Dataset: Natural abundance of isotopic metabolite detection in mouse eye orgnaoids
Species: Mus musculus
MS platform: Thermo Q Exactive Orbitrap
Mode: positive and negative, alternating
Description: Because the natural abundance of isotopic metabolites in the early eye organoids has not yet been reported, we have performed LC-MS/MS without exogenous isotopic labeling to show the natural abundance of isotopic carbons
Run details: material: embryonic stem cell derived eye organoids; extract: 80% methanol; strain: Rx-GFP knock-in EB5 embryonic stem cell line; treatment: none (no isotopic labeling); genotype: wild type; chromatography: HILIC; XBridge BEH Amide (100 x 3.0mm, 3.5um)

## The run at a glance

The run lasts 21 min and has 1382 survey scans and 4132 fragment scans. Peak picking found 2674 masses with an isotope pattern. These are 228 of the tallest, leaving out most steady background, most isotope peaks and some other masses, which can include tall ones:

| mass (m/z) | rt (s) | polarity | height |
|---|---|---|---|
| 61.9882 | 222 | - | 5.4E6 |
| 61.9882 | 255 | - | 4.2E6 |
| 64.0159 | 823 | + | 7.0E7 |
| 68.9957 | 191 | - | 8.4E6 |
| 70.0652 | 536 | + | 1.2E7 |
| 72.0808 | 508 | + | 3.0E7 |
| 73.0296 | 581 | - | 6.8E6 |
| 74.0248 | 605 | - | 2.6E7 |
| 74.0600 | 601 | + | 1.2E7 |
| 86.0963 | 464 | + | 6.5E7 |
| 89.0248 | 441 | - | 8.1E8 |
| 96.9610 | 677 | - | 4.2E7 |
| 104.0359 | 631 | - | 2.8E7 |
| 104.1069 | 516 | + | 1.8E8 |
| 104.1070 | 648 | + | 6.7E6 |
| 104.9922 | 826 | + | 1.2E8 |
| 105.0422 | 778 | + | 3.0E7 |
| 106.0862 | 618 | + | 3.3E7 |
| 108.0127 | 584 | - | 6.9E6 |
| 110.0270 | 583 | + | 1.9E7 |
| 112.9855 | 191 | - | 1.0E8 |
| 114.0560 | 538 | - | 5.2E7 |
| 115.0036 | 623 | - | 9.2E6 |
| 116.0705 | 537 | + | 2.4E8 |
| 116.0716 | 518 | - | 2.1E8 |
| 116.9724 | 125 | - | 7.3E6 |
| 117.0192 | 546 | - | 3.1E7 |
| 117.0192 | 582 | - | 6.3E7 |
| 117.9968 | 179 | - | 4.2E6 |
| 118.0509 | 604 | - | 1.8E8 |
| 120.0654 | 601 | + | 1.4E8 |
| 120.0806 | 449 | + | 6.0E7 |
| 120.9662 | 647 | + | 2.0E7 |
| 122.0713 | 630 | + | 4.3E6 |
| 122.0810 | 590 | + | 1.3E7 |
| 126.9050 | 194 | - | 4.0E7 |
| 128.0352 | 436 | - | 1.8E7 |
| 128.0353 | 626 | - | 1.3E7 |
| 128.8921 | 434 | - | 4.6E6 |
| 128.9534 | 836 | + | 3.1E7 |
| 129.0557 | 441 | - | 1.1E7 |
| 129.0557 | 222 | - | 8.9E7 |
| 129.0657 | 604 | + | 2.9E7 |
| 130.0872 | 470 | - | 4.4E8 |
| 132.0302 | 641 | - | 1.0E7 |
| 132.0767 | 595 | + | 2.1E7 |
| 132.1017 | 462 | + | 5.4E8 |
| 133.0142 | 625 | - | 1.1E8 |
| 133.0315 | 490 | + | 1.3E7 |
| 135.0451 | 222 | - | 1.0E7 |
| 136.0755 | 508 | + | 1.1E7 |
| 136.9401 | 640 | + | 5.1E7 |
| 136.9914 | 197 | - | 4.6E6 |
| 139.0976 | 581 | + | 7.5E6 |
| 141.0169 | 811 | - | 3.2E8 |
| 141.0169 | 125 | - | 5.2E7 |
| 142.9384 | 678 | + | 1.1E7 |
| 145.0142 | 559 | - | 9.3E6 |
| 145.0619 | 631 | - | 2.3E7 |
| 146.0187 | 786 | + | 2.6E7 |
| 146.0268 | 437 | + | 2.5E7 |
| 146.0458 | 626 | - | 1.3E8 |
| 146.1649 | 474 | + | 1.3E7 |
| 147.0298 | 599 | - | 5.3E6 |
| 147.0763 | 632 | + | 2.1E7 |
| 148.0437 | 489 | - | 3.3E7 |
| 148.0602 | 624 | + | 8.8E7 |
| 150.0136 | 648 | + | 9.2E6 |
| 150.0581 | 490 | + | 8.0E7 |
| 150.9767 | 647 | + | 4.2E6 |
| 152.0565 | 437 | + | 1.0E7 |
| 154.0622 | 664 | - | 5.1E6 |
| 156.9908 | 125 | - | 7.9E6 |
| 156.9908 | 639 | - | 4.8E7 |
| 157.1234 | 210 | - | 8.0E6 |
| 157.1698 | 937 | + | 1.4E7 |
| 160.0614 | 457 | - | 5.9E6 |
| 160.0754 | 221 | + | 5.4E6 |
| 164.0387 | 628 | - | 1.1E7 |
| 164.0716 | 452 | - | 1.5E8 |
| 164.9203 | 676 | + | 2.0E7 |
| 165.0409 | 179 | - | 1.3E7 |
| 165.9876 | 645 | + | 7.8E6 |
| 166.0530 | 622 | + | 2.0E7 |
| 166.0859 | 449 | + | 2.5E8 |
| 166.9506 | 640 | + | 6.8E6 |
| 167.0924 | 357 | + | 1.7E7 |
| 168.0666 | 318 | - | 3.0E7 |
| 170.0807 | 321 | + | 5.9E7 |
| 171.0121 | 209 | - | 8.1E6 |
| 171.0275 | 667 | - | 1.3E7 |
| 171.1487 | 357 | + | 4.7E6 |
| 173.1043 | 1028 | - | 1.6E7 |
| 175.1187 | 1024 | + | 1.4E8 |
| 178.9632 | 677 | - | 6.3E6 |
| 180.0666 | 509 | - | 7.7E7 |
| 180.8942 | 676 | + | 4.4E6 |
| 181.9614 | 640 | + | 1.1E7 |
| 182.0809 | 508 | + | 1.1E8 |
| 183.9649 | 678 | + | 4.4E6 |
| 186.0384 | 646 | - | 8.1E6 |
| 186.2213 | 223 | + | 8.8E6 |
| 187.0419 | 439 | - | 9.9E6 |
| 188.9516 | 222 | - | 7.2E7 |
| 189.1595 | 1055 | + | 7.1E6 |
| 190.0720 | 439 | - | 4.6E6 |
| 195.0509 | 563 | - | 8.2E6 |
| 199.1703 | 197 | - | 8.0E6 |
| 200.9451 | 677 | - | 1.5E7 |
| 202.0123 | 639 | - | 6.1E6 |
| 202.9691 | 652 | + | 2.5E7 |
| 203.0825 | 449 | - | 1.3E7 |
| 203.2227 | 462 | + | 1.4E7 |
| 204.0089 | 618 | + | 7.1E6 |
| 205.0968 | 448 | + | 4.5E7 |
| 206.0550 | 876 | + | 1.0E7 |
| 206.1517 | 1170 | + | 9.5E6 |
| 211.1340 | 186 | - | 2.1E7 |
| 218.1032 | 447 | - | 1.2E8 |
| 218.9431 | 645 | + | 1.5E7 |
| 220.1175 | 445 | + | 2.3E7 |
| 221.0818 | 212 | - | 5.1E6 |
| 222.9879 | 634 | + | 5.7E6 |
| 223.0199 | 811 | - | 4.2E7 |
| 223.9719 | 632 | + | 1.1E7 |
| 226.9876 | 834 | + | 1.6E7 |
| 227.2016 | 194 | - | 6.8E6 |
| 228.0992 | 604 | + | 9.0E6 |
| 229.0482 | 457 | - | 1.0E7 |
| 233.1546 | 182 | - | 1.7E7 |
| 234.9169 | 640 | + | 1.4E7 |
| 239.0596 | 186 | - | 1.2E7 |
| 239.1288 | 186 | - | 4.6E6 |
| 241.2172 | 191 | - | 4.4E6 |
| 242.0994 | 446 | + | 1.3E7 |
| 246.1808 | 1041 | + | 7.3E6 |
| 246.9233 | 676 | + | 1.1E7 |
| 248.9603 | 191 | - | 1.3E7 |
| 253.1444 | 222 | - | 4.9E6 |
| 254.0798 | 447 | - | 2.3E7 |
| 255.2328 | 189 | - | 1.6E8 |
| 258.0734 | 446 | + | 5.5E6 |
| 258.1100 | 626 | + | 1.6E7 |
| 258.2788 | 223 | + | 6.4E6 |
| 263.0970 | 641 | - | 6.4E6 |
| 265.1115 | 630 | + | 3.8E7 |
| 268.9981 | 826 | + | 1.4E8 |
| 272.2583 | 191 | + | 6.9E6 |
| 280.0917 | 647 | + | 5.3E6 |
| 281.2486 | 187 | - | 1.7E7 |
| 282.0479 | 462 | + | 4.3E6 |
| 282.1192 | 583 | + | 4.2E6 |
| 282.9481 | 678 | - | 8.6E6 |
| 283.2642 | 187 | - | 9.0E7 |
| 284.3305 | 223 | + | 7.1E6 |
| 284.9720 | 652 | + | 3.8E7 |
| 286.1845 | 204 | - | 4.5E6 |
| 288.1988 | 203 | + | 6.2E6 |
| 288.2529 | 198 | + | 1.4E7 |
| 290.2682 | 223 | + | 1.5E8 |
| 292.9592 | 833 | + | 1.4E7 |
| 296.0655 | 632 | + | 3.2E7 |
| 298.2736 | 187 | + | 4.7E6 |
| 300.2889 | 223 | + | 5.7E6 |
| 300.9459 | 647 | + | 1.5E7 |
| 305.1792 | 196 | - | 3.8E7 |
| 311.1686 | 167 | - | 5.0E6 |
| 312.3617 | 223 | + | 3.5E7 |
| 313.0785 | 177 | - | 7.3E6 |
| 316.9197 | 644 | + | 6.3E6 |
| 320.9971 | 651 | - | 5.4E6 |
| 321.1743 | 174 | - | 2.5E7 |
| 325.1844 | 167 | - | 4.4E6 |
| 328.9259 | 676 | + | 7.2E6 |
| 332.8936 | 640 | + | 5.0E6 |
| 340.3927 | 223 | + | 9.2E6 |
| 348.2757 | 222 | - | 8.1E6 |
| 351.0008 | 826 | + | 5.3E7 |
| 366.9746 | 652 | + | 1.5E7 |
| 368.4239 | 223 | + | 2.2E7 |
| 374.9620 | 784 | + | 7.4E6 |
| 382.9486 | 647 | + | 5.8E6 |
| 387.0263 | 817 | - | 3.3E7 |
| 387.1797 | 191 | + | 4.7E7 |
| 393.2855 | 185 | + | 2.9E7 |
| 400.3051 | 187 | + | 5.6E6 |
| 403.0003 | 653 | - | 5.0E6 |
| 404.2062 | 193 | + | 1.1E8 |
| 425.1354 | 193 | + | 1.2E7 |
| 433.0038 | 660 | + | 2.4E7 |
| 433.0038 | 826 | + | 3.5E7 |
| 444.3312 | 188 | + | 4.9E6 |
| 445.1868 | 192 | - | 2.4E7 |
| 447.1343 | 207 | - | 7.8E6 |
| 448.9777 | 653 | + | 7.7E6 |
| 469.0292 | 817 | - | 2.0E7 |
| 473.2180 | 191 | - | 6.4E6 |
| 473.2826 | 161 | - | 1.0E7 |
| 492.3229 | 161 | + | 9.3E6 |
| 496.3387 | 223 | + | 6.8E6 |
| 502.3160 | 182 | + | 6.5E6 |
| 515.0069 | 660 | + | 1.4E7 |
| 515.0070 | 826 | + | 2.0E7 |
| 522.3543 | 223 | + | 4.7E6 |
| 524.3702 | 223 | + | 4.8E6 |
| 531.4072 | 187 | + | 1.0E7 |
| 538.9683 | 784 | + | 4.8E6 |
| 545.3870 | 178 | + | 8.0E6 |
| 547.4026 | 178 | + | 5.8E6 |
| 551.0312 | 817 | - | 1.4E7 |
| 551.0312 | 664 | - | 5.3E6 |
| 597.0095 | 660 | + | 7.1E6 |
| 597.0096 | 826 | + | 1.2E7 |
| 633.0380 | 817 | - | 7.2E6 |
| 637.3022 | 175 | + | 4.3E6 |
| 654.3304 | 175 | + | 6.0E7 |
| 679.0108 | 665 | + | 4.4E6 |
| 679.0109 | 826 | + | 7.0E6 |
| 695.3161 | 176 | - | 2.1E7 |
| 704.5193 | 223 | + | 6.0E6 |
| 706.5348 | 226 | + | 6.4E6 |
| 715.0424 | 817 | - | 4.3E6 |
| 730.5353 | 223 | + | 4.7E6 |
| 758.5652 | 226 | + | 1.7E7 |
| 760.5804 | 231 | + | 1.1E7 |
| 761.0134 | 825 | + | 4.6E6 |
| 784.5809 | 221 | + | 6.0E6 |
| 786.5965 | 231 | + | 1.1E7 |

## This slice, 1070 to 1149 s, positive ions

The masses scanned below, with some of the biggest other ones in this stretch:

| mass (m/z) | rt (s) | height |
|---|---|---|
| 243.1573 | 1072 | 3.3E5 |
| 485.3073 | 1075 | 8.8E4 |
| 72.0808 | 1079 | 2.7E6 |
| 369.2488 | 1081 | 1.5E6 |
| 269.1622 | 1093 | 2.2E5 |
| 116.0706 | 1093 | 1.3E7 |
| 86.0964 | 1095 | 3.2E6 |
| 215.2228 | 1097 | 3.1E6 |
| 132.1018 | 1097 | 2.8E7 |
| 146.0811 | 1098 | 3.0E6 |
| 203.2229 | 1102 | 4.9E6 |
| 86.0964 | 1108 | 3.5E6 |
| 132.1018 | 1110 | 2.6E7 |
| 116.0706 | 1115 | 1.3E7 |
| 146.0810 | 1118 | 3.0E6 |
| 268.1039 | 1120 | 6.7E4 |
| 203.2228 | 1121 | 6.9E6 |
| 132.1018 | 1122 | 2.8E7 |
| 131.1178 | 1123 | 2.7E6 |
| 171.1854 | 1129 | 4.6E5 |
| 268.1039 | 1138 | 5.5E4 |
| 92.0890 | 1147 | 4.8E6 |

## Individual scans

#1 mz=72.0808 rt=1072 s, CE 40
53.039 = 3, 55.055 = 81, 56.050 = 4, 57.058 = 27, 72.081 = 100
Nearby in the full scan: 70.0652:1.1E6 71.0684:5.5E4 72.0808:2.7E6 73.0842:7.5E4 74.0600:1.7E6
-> Ion C4H10N+, likely [M+H]+ of C4H9N; structure open.
Ranked candidates: 12% Pyrrolidine, C1CCNC1 as [M+H]+ | 5% 1-amino-2-methylpropan-2-ol, CC(C)(O)CN as [M+H-H2O]+ | 83% not listed
Assigned peaks: 55.055 = C4H7+ (NH3 lost) | 56.050 = C3H6N+ (CH4 lost) | 72.081 = precursor

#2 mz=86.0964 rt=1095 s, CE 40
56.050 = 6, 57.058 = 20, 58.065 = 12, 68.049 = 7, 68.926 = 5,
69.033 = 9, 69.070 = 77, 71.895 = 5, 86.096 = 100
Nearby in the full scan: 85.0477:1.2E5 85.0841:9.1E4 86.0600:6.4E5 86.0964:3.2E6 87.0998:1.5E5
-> Composition C5H12N+; not identified further.
Assigned peaks: 56.050 = C3H6N+ (C2H6 lost) | 58.065 = C3H8N+ (C2H4 lost) | 69.070 = C5H9+ (NH3 lost) | 86.096 = precursor

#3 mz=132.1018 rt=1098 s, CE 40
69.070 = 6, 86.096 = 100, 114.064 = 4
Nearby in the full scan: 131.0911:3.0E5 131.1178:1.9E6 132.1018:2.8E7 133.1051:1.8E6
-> Ion C6H14NO2+, likely [M+H]+ of C6H13NO2; structure open. Class: Carboxylic acids and derivatives.
Ranked candidates for C6H13NO2 [M+H]+: 22% Isoleucine, CCC(C)C(N)C(=O)O | 12% Leucine, CC(C)CC(N)C(=O)O | 4% Norleucine, CCCCC(N)C(=O)O | 62% not listed
Assigned peaks: 69.070 = C5H9+ (CH5NO2 lost) | 86.096 = C5H12N+ (CH2O2 lost)

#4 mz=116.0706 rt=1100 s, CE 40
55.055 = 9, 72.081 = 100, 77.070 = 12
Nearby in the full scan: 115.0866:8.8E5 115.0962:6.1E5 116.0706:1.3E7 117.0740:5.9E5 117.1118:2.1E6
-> Composition C5H10NO2+; not identified further. May be an in-source fragment.
Assigned peaks: 55.055 = C4H7+ (CH3NO2 lost) | 72.081 = C4H10N+ (CO2 lost)

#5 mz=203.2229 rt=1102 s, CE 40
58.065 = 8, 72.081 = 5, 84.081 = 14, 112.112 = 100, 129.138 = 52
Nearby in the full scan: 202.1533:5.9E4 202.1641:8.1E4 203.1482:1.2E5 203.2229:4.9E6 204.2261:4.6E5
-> [M+H]+, C10H26N4, NCCCNCCCCNCCCN, Spermine [level 2].
Assigned peaks: 58.065 = C3H8N+ (C7H19N3 lost) | 72.081 = C4H10N+ (C6H17N3 lost) | 84.081 = C5H10N+ | 129.138 = C7H17N2+ (C3H10N2 lost)

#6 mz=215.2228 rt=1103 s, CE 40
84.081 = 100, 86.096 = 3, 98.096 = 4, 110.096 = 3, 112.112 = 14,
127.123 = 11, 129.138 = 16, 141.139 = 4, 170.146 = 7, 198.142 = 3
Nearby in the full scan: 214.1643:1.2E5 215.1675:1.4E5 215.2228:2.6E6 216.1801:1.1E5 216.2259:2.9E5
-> Ion C11H27N4+, likely [M+H]+ of C11H26N4; structure open. Class: Organonitrogen compounds.
Ranked candidates for C11H26N4 [M+H]+: 23% C=NCCCNCCCCNCCCN | 6% 1,4,8,12-tetrazacyclopentadecane, C1CNCCCNCCNCCCNC1 | 4% 1,4,7,11-tetrazacyclopentadecane, C1CCNCCNCCNCCCNC1 | 67% not listed
Assigned peaks: 84.081 = C5H10N+ (C6H17N3 lost) | 98.096 = C6H12N+ (C5H15N3 lost) | 112.112 = C7H14N+ (C4H13N3 lost) | 127.123 = C7H15N2+ (C4H12N2 lost) | 129.138 = C7H17N2+ (C4H10N2 lost)

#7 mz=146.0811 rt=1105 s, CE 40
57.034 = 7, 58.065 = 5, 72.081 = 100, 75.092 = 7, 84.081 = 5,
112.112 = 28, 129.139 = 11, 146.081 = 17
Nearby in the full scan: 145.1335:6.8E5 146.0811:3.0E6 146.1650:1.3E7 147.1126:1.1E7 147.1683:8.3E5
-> Ion C6H12NO3+, likely [M+H]+ of C6H11NO3; structure open. Class: Carboxylic acids and derivatives.
Assigned peaks: 57.034 = C3H5O+ (C3H7NO2 lost) | 58.065 = C3H8N+ (C3H4O3 lost) | 72.081 = C4H10N+ (C2H2O3 lost) | 84.081 = C5H10N+ (CH2O3 lost) | 146.081 = precursor

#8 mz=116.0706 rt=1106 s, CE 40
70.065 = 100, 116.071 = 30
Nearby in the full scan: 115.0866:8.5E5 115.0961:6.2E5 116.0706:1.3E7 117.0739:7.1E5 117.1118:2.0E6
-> Composition C5H10NO2+; not identified further. May be an in-source fragment.
Assigned peaks: 70.065 = C4H8N+ (CH2O2 lost) | 116.071 = precursor

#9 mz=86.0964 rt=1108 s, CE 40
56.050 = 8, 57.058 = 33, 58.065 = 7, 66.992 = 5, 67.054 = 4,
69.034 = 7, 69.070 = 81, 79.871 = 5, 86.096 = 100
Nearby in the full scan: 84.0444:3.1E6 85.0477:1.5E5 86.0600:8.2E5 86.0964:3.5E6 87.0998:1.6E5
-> Composition C5H12N+; not identified further.
Assigned peaks: 56.050 = C3H6N+ (C2H6 lost) | 58.065 = C3H8N+ (C2H4 lost) | 69.070 = C5H9+ (NH3 lost) | 86.096 = precursor

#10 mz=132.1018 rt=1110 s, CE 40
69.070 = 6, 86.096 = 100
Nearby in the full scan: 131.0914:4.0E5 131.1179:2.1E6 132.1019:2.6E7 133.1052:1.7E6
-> Ion C6H14NO2+, likely [M+H]+ of C6H13NO2; structure open. Class: Carboxylic acids and derivatives.
Ranked candidates for C6H13NO2 [M+H]+: 22% Isoleucine, CCC(C)C(N)C(=O)O | 12% Leucine, CC(C)CC(N)C(=O)O | 4% Norleucine, CCCCC(N)C(=O)O | 62% not listed
Assigned peaks: 69.070 = C5H9+ (CH5NO2 lost) | 86.096 = C5H12N+ (CH2O2 lost)

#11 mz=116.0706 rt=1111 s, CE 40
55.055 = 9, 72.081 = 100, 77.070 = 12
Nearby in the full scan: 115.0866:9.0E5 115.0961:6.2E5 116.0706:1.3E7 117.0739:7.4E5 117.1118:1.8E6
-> Composition C5H10NO2+; not identified further. May be an in-source fragment.
Assigned peaks: 55.055 = C4H7+ (CH3NO2 lost) | 72.081 = C4H10N+ (CO2 lost)

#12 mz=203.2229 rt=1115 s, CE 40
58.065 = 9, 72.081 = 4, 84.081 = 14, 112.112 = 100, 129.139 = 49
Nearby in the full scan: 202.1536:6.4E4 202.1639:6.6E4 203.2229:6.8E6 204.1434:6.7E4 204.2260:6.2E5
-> Level 2: Spermine | C10H26N4 | [M+H]+ | NCCCNCCCCNCCCN Regioisomers cannot be ruled out by MS2.
Assigned peaks: 58.065 = C3H8N+ (C7H19N3 lost) | 72.081 = C4H10N+ (C6H17N3 lost) | 84.081 = C5H10N+ | 129.139 = C7H17N2+ (C3H10N2 lost)

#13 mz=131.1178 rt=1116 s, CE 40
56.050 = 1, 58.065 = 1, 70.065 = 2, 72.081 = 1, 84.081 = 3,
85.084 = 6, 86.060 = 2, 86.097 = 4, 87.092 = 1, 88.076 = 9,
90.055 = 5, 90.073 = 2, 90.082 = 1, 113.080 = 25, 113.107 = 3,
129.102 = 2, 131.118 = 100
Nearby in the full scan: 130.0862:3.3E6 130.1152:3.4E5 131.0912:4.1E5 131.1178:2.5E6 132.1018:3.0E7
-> Composition C6H15N2O+; not identified further.

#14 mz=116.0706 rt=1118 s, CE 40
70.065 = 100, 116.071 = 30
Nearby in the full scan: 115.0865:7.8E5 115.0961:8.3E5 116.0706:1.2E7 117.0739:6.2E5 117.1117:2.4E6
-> Composition C5H10NO2+; not identified further. May be an in-source fragment.
Assigned peaks: 70.065 = C4H8N+ (CH2O2 lost) | 116.071 = precursor

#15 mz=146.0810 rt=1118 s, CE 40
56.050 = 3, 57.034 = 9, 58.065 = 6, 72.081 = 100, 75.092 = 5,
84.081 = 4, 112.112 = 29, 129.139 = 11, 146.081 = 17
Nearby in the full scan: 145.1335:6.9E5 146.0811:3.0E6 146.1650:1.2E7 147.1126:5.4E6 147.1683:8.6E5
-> Ion C6H12NO3+, likely [M+H]+ of C6H11NO3; structure open.
Assigned peaks: 57.034 = C3H5O+ (C3H7NO2 lost) | 58.065 = C3H8N+ (C3H4O3 lost) | 72.081 = C4H10N+ (C2H2O3 lost) | 84.081 = C5H10N+ (CH2O3 lost) | 146.081 = precursor

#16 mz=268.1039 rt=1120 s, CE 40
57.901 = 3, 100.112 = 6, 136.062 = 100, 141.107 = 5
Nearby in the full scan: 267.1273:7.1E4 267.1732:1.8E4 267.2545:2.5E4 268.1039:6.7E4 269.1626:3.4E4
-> Composition C10H14N5O4+; not identified further.
Ranked candidates for C10H13N5O4 [M+H]+: 21% 2-(hydroxymethyl)-5-(2-imino-1H-purin-9-yl)oxolane-3,4-diol, N=c1nc2c(c[nH]1)ncn2C1OC(CO)C(O)C1O | 9% Adenosine, Nc1ncnc2c1ncn2C1OC(CO)C(O)C1O | 5% 2-(6-aminopurin-9-yl)oxane-3,4,5-triol, Nc1ncnc2c1ncn2C1OCC(O)C(O)C1O | 4% Nc1nncc2c1ncn2C1OC(CO)C(O)C1O | 61% not listed
Assigned peaks: 136.062 = C5H6N5+ (C5H8O4 lost)

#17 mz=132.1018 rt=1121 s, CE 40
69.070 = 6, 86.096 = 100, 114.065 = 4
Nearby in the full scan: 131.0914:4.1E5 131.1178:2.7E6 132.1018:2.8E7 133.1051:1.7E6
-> Ion C6H14NO2+, likely [M+H]+ of C6H13NO2; structure open. Class: Carboxylic acids and derivatives.
Ranked candidates for C6H13NO2 [M+H]+: 22% Isoleucine, CCC(C)C(N)C(=O)O | 12% Leucine, CC(C)CC(N)C(=O)O | 4% Norleucine, CCCCC(N)C(=O)O | 62% not listed
Assigned peaks: 69.070 = C5H9+ (CH5NO2 lost) | 86.096 = C5H12N+ (CH2O2 lost)

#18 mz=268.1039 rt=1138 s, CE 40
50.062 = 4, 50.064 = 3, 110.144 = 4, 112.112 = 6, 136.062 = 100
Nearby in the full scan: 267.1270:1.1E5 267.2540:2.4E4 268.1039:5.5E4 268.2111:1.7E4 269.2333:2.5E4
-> Composition C10H14N5O4+; not identified further.
Ranked candidates for C10H13N5O4 [M+H]+: 13% 2-(hydroxymethyl)-5-(2-imino-1H-purin-9-yl)oxolane-3,4-diol, N=c1nc2c(c[nH]1)ncn2C1OC(CO)C(O)C1O | 9% Adenosine, Nc1ncnc2c1ncn2C1OC(CO)C(O)C1O | 5% 2-(6-aminopurin-9-yl)oxane-3,4,5-triol, Nc1ncnc2c1ncn2C1OCC(O)C(O)C1O | 3% 2-(6-aminopurin-9-yl)-5-methoxyoxolane-3,4-diol, COC1OC(n2cnc3c(N)ncnc32)C(O)C1O | 70% not listed
Assigned peaks: 112.112 = C7H14N+ (C3N4O4 lost) | 136.062 = C5H6N5+ (C5H8O4 lost)

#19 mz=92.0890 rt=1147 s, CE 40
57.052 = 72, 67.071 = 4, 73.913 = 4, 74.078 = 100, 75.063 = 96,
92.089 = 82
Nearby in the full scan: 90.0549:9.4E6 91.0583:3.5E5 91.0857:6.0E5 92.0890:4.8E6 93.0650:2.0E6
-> Losses from the precursor: NH3 to 75.063, H2O to 74.078, H2O + NH3 to 57.052.

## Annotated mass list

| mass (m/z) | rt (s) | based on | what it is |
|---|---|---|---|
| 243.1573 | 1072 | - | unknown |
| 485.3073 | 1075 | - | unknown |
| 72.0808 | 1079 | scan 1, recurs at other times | probably C4H9N [M+H]+ (perhaps background, or a peak's tail) |
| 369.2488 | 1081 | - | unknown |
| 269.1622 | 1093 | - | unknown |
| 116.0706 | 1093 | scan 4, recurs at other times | C5H10NO2+ (perhaps background, or a peak's tail) |
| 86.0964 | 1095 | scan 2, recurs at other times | C5H12N+ (perhaps background, or a peak's tail) |
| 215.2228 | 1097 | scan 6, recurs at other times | probably C11H26N4 [M+H]+ (perhaps background, or a peak's tail) |
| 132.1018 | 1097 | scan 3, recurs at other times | probably C6H13NO2 [M+H]+ (perhaps background, or a peak's tail) |
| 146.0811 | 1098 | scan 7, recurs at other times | probably C6H11NO3 [M+H]+ (perhaps background, or a peak's tail) |
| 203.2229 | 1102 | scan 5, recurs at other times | putatively Spermine, C10H26N4 [M+H]+ (perhaps background, or a peak's tail) |
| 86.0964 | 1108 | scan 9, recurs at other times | C5H12N+ (perhaps background, or a peak's tail) |
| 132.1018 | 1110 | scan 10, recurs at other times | probably C6H13NO2 [M+H]+ (perhaps background, or a peak's tail) |
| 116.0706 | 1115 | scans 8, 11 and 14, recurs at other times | probably C5H10NO2+ (perhaps background, or a peak's tail) |
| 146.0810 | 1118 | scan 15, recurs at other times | probably C6H11NO3 [M+H]+ (perhaps background, or a peak's tail) |
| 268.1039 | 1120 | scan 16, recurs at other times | C10H14N5O4+ (perhaps background, or a peak's tail) |
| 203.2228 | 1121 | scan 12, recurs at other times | putatively Spermine, C10H26N4 [M+H]+ (perhaps background, or a peak's tail) |
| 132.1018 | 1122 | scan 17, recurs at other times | probably C6H13NO2 [M+H]+ (perhaps background, or a peak's tail) |
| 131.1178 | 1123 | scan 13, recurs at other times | probably C6H15N2O+ (perhaps background, or a peak's tail) |
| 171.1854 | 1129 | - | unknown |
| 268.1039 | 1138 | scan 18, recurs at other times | C10H14N5O4+ (perhaps background, or a peak's tail) |
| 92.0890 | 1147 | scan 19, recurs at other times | unknown (perhaps background, or a peak's tail) |